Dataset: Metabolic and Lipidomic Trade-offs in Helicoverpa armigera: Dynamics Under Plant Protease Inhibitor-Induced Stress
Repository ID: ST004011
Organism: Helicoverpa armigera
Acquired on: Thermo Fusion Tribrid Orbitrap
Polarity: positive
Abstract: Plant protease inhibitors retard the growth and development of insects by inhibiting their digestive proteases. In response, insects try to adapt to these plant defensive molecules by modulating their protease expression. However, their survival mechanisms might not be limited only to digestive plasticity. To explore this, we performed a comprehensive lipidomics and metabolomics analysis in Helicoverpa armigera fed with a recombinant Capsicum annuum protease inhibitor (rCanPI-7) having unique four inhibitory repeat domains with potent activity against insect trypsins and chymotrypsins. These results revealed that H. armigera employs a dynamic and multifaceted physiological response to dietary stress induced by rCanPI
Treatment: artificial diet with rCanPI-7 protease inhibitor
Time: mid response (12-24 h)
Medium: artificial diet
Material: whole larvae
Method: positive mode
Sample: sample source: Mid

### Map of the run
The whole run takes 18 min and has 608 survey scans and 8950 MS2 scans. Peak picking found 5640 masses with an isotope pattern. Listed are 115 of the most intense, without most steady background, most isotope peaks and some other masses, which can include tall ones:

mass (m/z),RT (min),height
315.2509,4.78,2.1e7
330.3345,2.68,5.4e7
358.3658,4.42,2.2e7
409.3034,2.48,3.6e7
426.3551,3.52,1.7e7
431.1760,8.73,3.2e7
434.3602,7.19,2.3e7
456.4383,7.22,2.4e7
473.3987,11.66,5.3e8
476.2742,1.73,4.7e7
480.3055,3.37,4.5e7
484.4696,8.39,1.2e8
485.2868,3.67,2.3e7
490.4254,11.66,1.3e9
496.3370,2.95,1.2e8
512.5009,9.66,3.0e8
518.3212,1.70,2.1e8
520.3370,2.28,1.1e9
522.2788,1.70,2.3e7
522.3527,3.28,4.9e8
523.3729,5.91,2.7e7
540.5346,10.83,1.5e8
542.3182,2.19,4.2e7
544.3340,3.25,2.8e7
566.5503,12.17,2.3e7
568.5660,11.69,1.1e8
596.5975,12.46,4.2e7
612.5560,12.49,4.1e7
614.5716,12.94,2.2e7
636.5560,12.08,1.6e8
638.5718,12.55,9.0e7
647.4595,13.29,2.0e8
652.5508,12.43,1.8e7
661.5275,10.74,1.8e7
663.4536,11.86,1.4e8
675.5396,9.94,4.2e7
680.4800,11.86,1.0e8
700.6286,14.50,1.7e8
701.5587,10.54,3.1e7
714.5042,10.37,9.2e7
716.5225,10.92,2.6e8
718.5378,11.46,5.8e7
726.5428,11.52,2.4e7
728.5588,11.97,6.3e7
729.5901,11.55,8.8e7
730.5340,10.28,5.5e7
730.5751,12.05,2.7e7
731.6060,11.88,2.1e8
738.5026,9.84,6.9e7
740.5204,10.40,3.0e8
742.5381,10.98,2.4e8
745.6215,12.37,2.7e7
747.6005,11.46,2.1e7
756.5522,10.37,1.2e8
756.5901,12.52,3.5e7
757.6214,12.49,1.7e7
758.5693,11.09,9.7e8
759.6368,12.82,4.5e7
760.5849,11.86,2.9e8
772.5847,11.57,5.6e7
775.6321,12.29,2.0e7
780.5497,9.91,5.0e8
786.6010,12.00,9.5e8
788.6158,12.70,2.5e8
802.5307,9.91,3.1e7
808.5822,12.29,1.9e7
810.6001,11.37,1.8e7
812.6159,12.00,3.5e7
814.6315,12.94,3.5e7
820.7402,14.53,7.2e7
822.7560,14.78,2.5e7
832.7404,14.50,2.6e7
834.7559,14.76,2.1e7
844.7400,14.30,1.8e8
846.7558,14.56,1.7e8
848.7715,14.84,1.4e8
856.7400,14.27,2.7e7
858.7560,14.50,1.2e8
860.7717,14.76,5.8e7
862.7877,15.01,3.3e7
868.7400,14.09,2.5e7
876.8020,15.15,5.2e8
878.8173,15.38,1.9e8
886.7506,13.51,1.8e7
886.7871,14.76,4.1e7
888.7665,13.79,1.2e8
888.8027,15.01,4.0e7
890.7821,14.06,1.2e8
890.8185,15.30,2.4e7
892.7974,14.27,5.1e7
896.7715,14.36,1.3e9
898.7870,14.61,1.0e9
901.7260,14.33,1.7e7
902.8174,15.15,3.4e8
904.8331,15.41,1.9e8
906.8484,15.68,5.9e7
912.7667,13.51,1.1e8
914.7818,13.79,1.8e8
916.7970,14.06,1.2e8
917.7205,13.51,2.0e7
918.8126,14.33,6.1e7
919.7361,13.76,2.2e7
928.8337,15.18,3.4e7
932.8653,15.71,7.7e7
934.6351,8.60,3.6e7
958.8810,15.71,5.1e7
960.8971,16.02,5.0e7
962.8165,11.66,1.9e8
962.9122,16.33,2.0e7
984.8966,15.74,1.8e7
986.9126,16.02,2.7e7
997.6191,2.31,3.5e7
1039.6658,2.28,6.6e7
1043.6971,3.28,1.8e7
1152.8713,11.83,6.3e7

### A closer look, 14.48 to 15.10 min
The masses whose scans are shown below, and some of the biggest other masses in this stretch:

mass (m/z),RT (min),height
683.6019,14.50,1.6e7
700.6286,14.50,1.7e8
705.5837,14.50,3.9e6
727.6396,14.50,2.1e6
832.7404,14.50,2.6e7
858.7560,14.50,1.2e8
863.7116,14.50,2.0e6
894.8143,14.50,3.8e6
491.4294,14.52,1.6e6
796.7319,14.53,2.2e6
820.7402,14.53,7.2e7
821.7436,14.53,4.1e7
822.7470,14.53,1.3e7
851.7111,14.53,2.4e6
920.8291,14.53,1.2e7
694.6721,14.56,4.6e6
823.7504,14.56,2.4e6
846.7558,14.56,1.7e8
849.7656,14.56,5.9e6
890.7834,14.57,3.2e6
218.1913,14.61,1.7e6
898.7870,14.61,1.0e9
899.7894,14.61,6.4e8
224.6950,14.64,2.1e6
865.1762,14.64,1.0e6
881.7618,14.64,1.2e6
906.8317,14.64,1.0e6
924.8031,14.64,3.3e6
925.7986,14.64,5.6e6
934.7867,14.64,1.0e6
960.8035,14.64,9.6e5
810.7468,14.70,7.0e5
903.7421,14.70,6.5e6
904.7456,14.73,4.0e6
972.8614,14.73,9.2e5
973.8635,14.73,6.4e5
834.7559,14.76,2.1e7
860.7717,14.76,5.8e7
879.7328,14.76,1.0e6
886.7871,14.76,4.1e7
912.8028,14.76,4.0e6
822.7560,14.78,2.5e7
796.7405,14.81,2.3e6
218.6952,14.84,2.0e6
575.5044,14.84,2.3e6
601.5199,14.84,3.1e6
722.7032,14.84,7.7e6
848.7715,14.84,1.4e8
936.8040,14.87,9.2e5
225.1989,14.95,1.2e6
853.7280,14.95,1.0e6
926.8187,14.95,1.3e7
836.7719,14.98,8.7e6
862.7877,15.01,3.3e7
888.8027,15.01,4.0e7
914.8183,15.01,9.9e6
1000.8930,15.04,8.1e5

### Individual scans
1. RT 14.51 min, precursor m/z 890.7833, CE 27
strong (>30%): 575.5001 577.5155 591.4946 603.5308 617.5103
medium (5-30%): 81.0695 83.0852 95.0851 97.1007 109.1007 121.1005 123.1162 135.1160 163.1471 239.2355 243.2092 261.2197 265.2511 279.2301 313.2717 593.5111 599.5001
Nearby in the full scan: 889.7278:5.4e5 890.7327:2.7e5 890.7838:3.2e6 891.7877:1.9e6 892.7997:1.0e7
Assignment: Ion C55H104NO7+, likely [M+NH4]+ of C55H100O7; structure open. Class: Glycerolipids.

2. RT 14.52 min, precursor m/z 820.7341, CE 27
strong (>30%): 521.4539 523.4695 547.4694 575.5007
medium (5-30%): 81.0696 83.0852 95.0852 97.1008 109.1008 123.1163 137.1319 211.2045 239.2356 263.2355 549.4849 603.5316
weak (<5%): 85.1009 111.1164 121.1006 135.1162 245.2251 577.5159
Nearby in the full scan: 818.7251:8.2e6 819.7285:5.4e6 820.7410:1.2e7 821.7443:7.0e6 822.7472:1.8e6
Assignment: Ion C51H98NO6+, likely [M+NH4]+ of C51H94O6; structure open. Class: Glycerolipids.

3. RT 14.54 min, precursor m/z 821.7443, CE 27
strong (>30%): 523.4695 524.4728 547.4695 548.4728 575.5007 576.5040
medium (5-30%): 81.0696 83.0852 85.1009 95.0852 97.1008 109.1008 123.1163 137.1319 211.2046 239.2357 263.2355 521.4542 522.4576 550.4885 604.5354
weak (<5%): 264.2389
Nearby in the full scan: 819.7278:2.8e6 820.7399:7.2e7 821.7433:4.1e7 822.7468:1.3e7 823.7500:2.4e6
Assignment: Best ion formula, uncertain: C51H98NO6+.

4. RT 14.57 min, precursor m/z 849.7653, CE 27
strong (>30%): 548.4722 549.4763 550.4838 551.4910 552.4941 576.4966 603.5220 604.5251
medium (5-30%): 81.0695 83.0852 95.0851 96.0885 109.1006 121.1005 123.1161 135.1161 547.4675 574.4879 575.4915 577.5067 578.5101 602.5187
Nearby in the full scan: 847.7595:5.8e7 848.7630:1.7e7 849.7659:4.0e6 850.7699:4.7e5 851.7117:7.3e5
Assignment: The ion is C52H101N2O6+. Another ion of the same compound would help confirm this.

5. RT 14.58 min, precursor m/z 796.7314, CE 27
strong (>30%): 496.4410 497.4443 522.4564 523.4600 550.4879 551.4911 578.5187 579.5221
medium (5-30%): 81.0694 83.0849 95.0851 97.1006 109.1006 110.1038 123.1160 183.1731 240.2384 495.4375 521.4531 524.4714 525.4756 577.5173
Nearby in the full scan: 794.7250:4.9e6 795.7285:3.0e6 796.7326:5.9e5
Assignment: Best ion formula, uncertain: C49H98NO6+. A better scan would help confirm this.

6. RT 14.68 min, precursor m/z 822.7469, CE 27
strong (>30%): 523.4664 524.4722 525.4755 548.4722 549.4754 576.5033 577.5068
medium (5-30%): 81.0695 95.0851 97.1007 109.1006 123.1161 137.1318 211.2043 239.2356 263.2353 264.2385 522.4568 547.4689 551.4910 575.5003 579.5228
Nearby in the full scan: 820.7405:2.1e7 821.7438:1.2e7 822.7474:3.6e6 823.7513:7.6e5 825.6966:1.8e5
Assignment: Best ion formula, uncertain: C51H98NO6+. The selected precursor is its M+2 isotope peak.

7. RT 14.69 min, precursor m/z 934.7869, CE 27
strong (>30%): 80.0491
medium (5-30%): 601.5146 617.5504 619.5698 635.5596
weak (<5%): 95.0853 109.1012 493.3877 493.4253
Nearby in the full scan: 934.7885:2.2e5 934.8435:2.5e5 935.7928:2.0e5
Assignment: The ion is C58H105NNaO6+. Another ion of the same compound would help confirm this.

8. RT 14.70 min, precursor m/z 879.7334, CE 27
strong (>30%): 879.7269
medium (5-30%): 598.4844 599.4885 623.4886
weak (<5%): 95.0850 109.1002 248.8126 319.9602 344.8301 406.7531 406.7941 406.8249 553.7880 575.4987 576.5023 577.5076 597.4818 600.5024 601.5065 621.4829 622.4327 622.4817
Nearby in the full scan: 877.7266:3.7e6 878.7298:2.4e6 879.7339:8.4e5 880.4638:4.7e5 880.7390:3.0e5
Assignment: The ion is C55H100NaO6+. Class: Glycerolipids. A better scan would help confirm this.

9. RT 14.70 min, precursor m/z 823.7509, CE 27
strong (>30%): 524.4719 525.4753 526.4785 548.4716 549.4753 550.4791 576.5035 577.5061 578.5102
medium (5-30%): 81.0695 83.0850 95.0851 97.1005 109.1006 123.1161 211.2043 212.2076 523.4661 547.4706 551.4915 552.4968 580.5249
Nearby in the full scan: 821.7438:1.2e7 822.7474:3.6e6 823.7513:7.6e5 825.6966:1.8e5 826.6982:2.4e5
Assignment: Best ion formula, uncertain: C50H99N2O6+.

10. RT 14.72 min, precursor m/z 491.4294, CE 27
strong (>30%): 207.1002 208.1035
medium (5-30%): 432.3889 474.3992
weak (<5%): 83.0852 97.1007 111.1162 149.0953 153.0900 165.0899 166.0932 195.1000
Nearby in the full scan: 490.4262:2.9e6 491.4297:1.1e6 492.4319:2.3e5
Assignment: alpha-TOCHOPHERYL ACETATE, CC(=O)Oc1c(C)c(C)c2c(c1C)CCC(C)(CCCC(C)CCCC(C)CCCC(C)C)O2 or a close isomer (C31H52O3, [M+NH4]+). Class: Prenol lipids. The selected precursor is its M+1 isotope peak.

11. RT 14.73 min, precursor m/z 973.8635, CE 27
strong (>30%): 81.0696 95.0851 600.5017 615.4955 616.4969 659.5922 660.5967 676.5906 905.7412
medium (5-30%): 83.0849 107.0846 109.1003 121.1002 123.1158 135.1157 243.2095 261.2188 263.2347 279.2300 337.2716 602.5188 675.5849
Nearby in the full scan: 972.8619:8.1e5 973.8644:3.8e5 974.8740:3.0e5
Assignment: The ion is C61H114NO7+. Class: Glycerolipids. The selected precursor is its M+1 isotope peak.

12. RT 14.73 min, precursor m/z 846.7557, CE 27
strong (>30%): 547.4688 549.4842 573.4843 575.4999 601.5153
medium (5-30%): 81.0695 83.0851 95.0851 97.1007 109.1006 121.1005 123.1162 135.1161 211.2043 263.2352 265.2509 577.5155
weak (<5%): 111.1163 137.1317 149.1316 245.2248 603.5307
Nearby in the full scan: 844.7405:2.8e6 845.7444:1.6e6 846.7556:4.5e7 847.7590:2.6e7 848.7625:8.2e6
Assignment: Ion C53H100NO6+, likely [M+NH4]+ of C53H96O6; structure open.

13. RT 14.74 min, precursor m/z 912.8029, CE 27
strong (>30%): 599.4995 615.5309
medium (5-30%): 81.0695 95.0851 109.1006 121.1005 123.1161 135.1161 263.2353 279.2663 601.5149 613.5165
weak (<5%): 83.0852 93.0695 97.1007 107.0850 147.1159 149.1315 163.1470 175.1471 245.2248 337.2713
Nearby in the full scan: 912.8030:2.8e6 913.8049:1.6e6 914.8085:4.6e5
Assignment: Ion C58H106NO6+, likely [M+NH4]+ of C58H102O6; structure open. Class: Glycerolipids.

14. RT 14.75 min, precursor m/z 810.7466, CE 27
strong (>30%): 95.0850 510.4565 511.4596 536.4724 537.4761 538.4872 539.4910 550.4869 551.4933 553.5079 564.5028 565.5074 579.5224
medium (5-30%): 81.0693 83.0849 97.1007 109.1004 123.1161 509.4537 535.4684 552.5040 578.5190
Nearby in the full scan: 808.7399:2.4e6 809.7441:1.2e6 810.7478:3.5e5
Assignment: Best ion formula, uncertain: C50H100NO6+. A better scan would help confirm this.

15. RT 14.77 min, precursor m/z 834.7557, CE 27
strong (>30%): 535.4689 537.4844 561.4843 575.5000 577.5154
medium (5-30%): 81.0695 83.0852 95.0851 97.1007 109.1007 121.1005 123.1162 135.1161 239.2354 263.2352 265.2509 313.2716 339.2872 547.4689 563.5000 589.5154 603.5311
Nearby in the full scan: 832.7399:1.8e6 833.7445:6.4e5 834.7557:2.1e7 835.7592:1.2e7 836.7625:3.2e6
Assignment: Ion C52H100NO6+, likely [M+NH4]+ of C52H96O6; structure open.

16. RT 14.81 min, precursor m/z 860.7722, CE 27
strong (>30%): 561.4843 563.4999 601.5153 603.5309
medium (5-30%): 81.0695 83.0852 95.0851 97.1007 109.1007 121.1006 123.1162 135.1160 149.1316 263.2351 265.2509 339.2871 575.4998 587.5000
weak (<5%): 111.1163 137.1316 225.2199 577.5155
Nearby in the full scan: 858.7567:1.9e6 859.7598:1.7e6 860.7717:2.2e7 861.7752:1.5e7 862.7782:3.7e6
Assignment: Best ion formula, uncertain: C54H102NO6+.

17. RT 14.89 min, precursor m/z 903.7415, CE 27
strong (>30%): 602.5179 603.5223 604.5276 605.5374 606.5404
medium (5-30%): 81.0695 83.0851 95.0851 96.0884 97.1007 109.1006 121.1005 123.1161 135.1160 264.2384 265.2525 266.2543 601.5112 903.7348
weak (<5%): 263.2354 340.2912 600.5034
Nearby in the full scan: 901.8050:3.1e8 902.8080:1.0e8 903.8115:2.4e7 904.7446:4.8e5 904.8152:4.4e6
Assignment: Best ion formula, uncertain: C57H100NaO6+. The spectrum may be mixed.

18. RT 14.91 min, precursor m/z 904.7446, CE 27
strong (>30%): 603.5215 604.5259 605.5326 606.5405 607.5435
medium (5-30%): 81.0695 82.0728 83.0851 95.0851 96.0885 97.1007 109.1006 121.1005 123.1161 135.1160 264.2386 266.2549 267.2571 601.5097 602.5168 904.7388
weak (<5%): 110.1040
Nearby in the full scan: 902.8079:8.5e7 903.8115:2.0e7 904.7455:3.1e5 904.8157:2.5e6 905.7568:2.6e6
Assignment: Best ion formula, uncertain: C57H100NaO6+. The selected precursor is its M+1 isotope peak. The spectrum may be mixed.

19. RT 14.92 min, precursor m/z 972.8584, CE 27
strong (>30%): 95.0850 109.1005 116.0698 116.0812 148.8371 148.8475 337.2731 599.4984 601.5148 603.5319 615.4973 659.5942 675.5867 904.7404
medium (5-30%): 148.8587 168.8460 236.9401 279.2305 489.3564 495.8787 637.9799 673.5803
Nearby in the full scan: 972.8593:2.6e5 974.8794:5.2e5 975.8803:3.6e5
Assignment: Best ion formula, uncertain: C61H114NO7+. Class: Glycerolipids. A better scan would help confirm this.

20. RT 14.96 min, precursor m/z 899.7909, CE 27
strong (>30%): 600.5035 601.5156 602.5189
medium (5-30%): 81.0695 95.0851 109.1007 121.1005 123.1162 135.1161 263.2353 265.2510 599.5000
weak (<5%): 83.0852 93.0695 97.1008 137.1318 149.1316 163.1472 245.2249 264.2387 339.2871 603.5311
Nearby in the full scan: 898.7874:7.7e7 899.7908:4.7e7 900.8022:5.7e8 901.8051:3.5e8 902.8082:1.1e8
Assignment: Best ion formula, uncertain: C57H104NO6+.

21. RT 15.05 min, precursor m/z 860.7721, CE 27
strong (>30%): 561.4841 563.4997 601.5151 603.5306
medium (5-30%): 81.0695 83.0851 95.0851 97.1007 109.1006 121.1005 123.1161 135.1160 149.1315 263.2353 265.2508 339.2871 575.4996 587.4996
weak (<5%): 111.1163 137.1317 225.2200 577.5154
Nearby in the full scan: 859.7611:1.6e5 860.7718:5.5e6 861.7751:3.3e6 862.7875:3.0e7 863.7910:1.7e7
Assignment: Ion C54H102NO6+, likely [M+NH4]+ of C54H98O6; structure open. Class: Glycerolipids.

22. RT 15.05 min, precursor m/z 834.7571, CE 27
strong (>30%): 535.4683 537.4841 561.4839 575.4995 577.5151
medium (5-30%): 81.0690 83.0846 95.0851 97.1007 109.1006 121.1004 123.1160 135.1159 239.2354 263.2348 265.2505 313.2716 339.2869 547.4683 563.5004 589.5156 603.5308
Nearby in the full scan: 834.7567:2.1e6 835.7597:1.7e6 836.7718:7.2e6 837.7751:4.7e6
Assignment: Ion C52H100NO6+, likely [M+NH4]+ of C52H96O6; structure open. Class: Glycerolipids.

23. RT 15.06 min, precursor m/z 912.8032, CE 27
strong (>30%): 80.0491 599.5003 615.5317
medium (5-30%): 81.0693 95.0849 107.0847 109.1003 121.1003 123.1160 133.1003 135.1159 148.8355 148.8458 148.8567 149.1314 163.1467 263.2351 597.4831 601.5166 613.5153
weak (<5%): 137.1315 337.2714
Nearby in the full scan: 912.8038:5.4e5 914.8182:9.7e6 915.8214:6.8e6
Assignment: The ion is C58H106NO6+.

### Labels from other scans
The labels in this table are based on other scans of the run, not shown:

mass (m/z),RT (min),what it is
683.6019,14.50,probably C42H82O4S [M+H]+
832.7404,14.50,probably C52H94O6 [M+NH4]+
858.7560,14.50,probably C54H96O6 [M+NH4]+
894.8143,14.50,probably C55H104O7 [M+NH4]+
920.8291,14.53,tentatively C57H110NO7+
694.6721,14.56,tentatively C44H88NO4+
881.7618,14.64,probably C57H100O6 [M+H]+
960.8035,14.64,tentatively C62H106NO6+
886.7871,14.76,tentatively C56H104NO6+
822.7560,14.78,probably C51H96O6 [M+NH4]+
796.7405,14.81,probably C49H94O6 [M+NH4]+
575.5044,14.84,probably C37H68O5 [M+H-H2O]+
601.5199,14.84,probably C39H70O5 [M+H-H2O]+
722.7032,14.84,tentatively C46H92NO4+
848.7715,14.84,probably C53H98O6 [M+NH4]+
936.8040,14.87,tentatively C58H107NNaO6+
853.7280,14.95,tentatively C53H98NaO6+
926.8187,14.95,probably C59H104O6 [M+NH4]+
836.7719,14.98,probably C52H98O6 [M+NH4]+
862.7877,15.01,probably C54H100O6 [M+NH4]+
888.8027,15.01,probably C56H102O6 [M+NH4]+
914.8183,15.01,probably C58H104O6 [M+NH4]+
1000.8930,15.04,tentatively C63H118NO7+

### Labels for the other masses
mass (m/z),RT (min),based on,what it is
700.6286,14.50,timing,probably [M+NH4]+ of the molecule that gives 683.6019 (C42H82O4S)
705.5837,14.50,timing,probably [M+Na]+ of the molecule that gives 683.6019 (C42H82O4S)
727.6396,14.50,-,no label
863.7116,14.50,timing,probably [M+Na]+ of the molecule that gives 858.7560 (C54H96O6)
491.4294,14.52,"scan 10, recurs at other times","perhaps an isotope peak of C31H56NO3+ (perhaps background, or a peak's tail)"
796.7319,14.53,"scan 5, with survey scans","probably an isotope peak of 794.7248, and not the ion that its scan alone suggests"
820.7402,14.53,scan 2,probably C51H94O6 [M+NH4]+
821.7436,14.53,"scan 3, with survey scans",probably an isotope peak of 820.7402
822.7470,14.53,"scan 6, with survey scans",probably an isotope peak of 820.7402
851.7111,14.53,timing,probably [M+Na]+ of the molecule that gives 846.7558 (C53H96O6)
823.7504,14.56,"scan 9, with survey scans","probably an isotope peak of 820.7402, and not the ion that its scan alone suggests"
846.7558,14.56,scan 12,probably C53H96O6 [M+NH4]+
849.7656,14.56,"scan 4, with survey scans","probably an isotope peak of 846.7558, and not the ion that its scan alone suggests"
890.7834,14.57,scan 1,probably C55H100O7 [M+NH4]+
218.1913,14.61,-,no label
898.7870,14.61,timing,probably [M+NH4]+ of the molecule that gives 881.7618 (C57H100O6)
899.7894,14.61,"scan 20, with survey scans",probably an isotope peak of 898.7870
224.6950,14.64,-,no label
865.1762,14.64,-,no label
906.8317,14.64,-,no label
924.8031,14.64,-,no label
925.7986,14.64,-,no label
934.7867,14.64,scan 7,probably C58H105NNaO6+
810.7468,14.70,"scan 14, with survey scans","probably an isotope peak of 808.7404, and not the ion that its scan alone suggests"
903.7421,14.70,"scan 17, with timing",probably [M+Na]+ of the molecule that gives 881.7618 (C57H100O6)
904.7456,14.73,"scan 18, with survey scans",probably an isotope peak of 903.7421
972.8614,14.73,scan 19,tentatively C61H114NO7+
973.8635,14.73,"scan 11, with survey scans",probably an isotope peak of 972.8614
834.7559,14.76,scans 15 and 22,probably C52H96O6 [M+NH4]+
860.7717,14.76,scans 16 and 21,probably C54H98O6 [M+NH4]+
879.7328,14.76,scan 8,probably C55H100NaO6+
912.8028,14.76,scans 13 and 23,probably C58H102O6 [M+NH4]+
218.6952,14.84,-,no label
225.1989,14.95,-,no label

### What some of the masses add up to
- At 14.50 min, 2 masses probably come from one molecule, C54H96O6: 858.7560 [M+NH4]+ and 863.7116 [M+Na]+.
- At 14.50 min, 3 masses probably come from one molecule, C42H82O4S: 683.6019 [M+H]+, 705.5837 [M+Na]+ and 700.6286 [M+NH4]+.
- At 14.56 min, 2 masses probably come from one molecule, C53H96O6: 846.7558 [M+NH4]+ and 851.7111 [M+Na]+.
- At 14.64 min, 3 masses probably come from one molecule, C57H100O6: 881.7618 [M+H]+, 903.7421 [M+Na]+ and 898.7870 [M+NH4]+.